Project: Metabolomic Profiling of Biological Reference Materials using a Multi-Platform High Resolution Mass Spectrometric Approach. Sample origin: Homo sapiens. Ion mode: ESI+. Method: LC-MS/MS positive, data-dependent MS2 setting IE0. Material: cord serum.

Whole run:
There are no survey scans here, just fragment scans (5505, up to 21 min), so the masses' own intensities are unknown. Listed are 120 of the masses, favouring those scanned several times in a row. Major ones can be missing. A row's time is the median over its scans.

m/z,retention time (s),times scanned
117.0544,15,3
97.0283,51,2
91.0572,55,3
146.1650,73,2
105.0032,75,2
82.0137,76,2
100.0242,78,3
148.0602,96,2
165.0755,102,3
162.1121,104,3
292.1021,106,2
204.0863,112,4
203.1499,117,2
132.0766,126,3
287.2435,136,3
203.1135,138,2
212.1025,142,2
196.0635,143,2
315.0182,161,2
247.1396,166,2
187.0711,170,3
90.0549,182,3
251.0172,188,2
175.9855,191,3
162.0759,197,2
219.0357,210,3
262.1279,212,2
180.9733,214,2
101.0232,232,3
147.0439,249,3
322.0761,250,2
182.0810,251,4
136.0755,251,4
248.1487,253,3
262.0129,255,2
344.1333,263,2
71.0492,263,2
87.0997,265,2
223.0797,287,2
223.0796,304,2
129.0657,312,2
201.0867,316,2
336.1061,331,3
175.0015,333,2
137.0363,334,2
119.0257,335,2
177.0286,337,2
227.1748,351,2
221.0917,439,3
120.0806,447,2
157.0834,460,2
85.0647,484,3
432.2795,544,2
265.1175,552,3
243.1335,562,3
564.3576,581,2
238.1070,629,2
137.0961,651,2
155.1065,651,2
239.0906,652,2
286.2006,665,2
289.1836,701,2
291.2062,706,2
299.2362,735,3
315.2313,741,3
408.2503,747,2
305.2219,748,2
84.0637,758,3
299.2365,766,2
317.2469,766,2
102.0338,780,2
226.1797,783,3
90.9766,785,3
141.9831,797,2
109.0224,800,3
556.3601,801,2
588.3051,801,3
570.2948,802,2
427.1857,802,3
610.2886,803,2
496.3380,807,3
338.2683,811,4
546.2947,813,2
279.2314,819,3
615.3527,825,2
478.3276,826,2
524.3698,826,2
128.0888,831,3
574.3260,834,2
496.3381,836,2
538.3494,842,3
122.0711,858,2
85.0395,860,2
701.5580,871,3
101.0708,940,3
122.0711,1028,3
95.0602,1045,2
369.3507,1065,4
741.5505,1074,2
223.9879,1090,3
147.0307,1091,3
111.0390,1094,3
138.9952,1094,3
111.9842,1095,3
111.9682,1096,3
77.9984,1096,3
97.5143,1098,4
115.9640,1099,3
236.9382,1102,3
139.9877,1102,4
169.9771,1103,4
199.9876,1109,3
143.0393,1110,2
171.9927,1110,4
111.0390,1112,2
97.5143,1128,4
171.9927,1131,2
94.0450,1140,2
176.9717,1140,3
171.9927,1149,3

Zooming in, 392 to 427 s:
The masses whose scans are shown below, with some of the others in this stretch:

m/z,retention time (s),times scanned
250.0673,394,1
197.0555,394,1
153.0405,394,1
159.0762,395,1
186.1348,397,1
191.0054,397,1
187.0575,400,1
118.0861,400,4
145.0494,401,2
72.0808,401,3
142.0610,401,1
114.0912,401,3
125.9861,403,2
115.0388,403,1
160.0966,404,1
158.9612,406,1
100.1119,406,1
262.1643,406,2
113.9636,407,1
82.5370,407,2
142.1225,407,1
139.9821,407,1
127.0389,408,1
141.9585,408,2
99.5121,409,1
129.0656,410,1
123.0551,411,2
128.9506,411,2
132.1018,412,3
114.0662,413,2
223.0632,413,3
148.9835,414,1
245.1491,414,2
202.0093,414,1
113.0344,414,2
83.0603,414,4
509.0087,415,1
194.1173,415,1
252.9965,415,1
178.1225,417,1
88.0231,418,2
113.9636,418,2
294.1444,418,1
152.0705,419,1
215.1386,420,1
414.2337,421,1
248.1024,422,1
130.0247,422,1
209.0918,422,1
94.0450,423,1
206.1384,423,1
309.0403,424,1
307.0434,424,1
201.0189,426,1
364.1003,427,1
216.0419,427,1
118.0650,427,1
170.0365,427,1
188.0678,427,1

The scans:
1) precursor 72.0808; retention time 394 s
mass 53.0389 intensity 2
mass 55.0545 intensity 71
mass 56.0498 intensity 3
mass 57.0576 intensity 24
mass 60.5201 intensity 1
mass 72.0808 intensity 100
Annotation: Likely formula C4H9N ([M+H]+, ion C4H10N+). Estimated probability 0.92.
Structure candidates, most likely first: Pyrrolidine, C1CCNC1 as [M+H]+ (0.19); 1-amino-2-methylpropan-2-ol, CC(C)(O)CN as [M+H-H2O]+ (0.05); other (0.76)
Fragment ions: 72.0808 C4H10N+ precursor; 55.0545 C4H7+ (NH3 lost)

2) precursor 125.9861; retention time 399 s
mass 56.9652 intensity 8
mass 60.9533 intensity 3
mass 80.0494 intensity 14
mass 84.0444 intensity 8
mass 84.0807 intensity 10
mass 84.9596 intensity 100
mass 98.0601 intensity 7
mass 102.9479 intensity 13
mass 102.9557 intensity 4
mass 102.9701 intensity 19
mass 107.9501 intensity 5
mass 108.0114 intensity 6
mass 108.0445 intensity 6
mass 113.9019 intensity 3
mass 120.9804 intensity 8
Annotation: Probably not a sample metabolite as such: calcium adduct ion, CaC3H4NO2+. Estimated probability 0.65.

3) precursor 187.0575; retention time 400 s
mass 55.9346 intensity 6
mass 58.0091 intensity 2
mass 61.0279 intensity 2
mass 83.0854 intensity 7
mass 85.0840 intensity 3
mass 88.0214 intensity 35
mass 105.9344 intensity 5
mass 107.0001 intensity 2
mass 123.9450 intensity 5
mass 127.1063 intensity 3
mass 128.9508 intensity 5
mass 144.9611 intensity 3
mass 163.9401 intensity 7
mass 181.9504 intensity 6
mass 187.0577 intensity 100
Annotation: Ion formula probably C6H12NaO5+. This spectrum alone may not be enough to confirm it.

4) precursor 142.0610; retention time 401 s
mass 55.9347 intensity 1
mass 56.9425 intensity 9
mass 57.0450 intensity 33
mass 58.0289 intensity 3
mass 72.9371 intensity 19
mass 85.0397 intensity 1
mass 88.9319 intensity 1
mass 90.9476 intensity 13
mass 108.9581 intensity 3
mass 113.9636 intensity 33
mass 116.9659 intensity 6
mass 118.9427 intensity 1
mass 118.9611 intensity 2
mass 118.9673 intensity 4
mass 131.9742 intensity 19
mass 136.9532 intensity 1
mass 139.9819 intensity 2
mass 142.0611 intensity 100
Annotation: Likely inorganic or metal-containing ion. A better scan would help confirm this. Estimated probability 0.78.

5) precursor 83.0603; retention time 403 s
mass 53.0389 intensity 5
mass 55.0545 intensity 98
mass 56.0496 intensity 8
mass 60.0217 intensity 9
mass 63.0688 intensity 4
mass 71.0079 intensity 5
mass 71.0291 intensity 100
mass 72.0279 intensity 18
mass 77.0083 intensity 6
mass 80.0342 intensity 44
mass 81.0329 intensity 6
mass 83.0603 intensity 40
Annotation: Likely formula C4H6N2 ([M+H]+, ion C4H7N2+).

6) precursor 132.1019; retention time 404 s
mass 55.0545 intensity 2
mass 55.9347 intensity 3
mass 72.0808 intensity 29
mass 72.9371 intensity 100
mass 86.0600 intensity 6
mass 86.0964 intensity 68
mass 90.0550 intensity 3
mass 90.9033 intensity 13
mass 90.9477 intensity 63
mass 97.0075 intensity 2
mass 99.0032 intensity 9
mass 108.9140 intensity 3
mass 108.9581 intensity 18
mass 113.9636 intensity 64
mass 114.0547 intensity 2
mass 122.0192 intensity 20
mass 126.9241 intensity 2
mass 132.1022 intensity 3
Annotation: The ion is C6H14NO2+. Much of the strong signal is not assigned to this ion.

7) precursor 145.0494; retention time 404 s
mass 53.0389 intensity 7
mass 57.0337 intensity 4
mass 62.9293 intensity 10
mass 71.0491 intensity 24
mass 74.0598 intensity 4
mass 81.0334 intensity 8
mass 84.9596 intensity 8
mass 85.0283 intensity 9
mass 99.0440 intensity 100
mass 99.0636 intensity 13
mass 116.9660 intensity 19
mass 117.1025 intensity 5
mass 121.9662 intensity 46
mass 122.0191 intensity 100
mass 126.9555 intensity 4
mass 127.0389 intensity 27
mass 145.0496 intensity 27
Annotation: The ion is C6H9O4+. Much of the strong signal is not assigned to this ion.

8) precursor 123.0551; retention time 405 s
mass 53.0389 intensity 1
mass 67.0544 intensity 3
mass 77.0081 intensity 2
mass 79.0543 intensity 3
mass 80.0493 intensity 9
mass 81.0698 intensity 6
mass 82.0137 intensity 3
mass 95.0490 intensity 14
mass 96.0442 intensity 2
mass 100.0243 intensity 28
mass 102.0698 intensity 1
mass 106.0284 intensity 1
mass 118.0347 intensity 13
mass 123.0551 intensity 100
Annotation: Ion formula probably C6H7N2O+.

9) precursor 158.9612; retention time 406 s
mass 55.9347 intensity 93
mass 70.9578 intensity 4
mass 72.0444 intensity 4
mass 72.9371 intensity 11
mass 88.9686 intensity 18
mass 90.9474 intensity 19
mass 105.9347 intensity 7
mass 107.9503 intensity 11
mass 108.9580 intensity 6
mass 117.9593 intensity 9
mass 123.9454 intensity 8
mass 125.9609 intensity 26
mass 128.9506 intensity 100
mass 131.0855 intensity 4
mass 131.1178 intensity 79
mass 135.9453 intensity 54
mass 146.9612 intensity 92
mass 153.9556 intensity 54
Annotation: Likely inorganic or metal-containing ion. Estimated probability 0.80.

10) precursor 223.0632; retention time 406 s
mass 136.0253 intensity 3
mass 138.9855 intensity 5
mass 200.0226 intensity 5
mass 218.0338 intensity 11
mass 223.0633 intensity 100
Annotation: Likely siloxane background ion. A better scan would help confirm this. Estimated probability 0.93.

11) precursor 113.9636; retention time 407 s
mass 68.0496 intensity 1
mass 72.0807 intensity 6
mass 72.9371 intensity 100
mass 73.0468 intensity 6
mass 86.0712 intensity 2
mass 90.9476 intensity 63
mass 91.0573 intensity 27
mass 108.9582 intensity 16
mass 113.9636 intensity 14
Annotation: Probably not a sample metabolite as such: iron adduct ion, FeC2H4NO+. Estimated probability 0.97.

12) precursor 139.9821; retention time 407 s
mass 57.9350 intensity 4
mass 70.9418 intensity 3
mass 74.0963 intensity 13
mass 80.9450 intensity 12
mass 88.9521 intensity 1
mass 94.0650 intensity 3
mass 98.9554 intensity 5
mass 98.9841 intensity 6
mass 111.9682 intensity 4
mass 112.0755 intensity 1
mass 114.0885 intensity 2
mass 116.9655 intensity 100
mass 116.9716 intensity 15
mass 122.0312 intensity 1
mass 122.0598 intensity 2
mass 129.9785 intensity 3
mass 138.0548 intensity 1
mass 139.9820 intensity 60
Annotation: Likely inorganic or metal-containing ion. A better scan would help confirm this. Estimated probability 0.78.

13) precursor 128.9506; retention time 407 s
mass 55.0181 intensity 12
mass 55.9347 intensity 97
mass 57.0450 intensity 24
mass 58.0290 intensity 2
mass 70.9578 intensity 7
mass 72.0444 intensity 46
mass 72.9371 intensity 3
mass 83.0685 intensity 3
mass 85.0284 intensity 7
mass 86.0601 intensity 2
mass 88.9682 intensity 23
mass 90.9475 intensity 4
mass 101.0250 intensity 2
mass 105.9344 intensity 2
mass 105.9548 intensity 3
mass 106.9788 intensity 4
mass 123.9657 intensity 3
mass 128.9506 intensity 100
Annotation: Unknown.

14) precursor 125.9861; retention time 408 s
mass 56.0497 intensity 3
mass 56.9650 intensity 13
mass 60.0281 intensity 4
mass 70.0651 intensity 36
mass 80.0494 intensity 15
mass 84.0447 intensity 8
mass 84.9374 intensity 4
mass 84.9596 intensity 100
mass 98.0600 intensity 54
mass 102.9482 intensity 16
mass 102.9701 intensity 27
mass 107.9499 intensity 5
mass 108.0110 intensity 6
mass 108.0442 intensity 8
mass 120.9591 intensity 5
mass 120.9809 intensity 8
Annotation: Probably not a sample metabolite as such: calcium adduct ion, CaC3H4NO2+. Estimated probability 0.65.

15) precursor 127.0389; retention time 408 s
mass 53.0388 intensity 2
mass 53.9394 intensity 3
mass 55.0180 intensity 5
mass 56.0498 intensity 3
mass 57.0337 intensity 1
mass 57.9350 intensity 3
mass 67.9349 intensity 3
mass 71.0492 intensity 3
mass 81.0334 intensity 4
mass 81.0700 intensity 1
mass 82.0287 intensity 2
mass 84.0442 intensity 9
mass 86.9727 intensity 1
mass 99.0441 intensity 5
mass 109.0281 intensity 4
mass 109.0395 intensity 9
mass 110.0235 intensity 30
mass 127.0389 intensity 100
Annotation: The ion is C6H7O3+.

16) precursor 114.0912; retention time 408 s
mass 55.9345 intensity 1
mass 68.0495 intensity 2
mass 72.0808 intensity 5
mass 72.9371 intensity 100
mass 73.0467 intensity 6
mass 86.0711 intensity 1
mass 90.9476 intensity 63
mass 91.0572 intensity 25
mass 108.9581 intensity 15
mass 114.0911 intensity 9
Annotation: The ion is C6H12NO+. This ion alone may not settle the call. Much of the strong signal is not assigned to this ion.

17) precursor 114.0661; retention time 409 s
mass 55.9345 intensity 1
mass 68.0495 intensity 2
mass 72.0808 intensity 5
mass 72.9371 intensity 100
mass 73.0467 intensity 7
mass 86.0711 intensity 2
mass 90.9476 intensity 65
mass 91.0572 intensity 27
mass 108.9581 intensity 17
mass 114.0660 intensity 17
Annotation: Ion formula probably C4H8N3O+. This spectrum alone may not be enough to confirm it. Much of the strong signal is not assigned to this ion.

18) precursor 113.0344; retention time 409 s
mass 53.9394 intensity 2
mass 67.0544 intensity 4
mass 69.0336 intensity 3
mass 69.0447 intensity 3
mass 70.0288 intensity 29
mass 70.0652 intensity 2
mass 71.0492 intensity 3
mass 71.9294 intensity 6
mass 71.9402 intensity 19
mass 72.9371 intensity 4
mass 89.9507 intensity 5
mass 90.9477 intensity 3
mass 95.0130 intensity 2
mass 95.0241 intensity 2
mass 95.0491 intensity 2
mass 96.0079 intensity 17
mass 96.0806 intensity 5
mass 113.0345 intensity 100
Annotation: Likely formula C4H4N2O2 ([M+H]+, ion C4H5N2O2+).

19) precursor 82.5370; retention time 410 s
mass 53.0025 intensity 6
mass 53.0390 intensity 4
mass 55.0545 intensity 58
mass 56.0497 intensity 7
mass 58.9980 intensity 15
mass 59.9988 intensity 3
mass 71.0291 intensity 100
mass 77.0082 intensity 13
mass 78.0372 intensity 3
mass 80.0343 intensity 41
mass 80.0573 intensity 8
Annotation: Not annotated.

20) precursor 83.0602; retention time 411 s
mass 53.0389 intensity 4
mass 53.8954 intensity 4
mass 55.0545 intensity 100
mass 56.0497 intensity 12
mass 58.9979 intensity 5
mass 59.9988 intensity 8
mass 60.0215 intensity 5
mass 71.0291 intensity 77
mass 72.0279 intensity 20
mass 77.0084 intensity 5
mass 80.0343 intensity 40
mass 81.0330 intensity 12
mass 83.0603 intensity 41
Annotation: Likely formula C4H6N2 ([M+H]+, ion C4H7N2+).

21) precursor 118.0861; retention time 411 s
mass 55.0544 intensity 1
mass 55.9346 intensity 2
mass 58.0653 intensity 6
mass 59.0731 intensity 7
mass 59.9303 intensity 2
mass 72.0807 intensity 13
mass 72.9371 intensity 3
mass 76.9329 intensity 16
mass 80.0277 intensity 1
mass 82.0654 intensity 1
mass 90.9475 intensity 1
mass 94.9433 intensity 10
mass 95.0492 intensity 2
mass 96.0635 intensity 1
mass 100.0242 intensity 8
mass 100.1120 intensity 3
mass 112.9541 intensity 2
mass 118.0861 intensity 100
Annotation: The ion is C5H12NO2+.

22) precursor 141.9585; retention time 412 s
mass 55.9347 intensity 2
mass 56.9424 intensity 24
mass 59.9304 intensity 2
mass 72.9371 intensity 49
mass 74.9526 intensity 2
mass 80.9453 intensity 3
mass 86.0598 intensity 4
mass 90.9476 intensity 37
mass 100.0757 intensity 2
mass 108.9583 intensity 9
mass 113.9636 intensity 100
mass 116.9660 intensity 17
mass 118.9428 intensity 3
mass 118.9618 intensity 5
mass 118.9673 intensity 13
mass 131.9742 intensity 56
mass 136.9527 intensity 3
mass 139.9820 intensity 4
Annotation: Likely inorganic or metal-containing ion. Estimated probability 0.80.

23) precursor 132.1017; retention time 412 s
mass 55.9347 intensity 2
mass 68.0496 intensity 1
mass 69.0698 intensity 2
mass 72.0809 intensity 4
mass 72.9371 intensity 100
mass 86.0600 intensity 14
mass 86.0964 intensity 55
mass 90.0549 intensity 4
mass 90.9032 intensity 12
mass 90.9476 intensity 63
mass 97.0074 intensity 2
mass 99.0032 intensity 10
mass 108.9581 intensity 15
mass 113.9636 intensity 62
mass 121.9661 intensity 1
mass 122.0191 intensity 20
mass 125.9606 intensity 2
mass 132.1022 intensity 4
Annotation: The ion is C6H14NO2+. Much of the strong signal is not assigned to this ion.

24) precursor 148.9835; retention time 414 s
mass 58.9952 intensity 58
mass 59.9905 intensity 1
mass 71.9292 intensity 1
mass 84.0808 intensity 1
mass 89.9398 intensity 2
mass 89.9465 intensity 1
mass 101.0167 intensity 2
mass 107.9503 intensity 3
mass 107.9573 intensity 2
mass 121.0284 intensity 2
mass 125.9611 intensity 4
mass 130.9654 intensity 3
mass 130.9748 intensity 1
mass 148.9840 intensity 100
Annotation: Ion formula probably C3H5N2OS2+. May be an in-source fragment. Estimated probability 0.83.
Fragment ions: 148.9840 C3H5N2OS2+ precursor; 107.9573 CH2NOS2+ (C2H3N lost); 58.9952 C2H3S+ (CH2N2OS lost)

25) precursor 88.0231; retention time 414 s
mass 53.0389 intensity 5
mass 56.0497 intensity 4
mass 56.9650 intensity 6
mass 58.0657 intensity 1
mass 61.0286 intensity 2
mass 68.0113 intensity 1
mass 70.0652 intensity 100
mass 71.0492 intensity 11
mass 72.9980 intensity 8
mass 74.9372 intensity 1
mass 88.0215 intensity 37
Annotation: No annotation.

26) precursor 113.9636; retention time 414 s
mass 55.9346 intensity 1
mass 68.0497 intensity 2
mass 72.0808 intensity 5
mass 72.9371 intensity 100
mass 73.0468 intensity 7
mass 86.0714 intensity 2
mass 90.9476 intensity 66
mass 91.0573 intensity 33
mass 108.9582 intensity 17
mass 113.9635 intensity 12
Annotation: Probably not a sample metabolite as such: iron adduct ion, FeC2H4NO+. Estimated probability 0.97.

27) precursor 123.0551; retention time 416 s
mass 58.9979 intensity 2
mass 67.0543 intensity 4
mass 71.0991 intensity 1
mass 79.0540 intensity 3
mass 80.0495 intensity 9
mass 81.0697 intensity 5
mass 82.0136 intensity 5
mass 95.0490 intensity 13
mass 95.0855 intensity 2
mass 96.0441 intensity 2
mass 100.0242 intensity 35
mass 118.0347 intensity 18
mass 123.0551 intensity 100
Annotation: Ion formula probably C6H7N2O+.

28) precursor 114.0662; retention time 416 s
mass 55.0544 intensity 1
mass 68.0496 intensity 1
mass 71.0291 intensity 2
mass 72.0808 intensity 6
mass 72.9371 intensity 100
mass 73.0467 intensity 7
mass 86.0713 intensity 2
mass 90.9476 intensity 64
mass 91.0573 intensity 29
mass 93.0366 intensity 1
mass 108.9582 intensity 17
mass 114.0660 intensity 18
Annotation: Ion formula probably C4H8N3O+. May be an in-source fragment. Much of the strong signal is not assigned to this ion.

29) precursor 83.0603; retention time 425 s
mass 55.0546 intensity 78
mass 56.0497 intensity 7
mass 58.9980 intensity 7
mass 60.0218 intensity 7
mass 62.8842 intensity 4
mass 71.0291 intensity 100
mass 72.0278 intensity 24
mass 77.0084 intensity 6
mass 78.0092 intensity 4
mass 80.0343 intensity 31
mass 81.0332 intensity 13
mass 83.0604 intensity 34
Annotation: Likely formula C4H6N2 ([M+H]+, ion C4H7N2+). Much of the strong signal is not assigned to this ion.

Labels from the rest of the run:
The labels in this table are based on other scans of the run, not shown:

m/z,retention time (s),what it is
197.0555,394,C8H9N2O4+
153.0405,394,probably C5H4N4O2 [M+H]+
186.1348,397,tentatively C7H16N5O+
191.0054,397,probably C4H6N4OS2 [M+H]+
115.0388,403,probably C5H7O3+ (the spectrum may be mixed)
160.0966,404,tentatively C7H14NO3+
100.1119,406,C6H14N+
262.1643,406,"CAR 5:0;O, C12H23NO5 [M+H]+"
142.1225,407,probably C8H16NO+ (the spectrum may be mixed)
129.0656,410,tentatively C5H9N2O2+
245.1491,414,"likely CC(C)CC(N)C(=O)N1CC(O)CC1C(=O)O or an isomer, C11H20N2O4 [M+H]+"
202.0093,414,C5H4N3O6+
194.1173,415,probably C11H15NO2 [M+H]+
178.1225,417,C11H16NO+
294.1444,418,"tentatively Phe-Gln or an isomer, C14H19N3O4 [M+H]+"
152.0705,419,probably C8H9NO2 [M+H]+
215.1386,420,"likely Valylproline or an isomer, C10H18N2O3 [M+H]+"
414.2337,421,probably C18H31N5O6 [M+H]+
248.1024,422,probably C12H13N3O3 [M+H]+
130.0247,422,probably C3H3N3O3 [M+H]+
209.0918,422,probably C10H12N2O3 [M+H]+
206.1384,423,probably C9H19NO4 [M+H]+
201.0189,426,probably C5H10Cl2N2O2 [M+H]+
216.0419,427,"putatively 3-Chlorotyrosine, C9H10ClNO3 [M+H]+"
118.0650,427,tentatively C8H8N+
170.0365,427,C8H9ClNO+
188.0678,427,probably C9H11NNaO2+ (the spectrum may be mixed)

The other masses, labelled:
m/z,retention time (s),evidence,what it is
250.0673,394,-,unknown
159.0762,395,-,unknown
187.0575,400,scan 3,tentatively C6H12NaO5+
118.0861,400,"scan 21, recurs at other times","probably C5H12NO2+ (perhaps background, or a peak's tail)"
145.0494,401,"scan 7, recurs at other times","probably C6H9O4+ (the spectrum may be mixed) (perhaps background, or a peak's tail)"
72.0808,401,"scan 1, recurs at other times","probably C4H9N [M+H]+ (perhaps background, or a peak's tail)"
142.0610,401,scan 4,probably an inorganic or metal-containing ion
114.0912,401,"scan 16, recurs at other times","probably C6H12NO+ (the spectrum may be mixed) (perhaps background, or a peak's tail)"
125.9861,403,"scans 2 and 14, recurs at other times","probably a calcium adduct ion (perhaps background, or a peak's tail)"
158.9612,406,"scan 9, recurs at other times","probably an inorganic or metal-containing ion (perhaps background, or a peak's tail)"
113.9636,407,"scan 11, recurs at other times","probably an iron adduct ion (perhaps background, or a peak's tail)"
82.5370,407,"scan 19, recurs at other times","unknown (perhaps background, or a peak's tail)"
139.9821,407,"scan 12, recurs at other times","probably an inorganic or metal-containing ion (perhaps background, or a peak's tail)"
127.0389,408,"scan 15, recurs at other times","probably C6H7O3+ (perhaps background, or a peak's tail)"
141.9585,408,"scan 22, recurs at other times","probably an inorganic or metal-containing ion (perhaps background, or a peak's tail)"
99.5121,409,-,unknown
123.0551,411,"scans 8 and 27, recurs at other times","tentatively C6H7N2O+ (perhaps background, or a peak's tail)"
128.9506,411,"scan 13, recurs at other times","unknown (perhaps background, or a peak's tail)"
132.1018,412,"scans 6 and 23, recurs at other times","probably C6H14NO2+ (the spectrum may be mixed) (perhaps background, or a peak's tail)"
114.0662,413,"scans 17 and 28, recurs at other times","tentatively C4H8N3O+ (the spectrum may be mixed) (perhaps background, or a peak's tail)"
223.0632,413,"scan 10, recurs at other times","probably a siloxane background ion (perhaps background, or a peak's tail)"
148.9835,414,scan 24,tentatively C3H5N2OS2+
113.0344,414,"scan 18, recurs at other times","probably C4H4N2O2 [M+H]+ (perhaps background, or a peak's tail)"
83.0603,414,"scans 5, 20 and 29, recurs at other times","probably C4H6N2 [M+H]+ (perhaps background, or a peak's tail)"
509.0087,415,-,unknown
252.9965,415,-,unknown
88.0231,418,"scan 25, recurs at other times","unknown (perhaps background, or a peak's tail)"
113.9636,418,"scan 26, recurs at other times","probably an iron adduct ion (perhaps background, or a peak's tail)"
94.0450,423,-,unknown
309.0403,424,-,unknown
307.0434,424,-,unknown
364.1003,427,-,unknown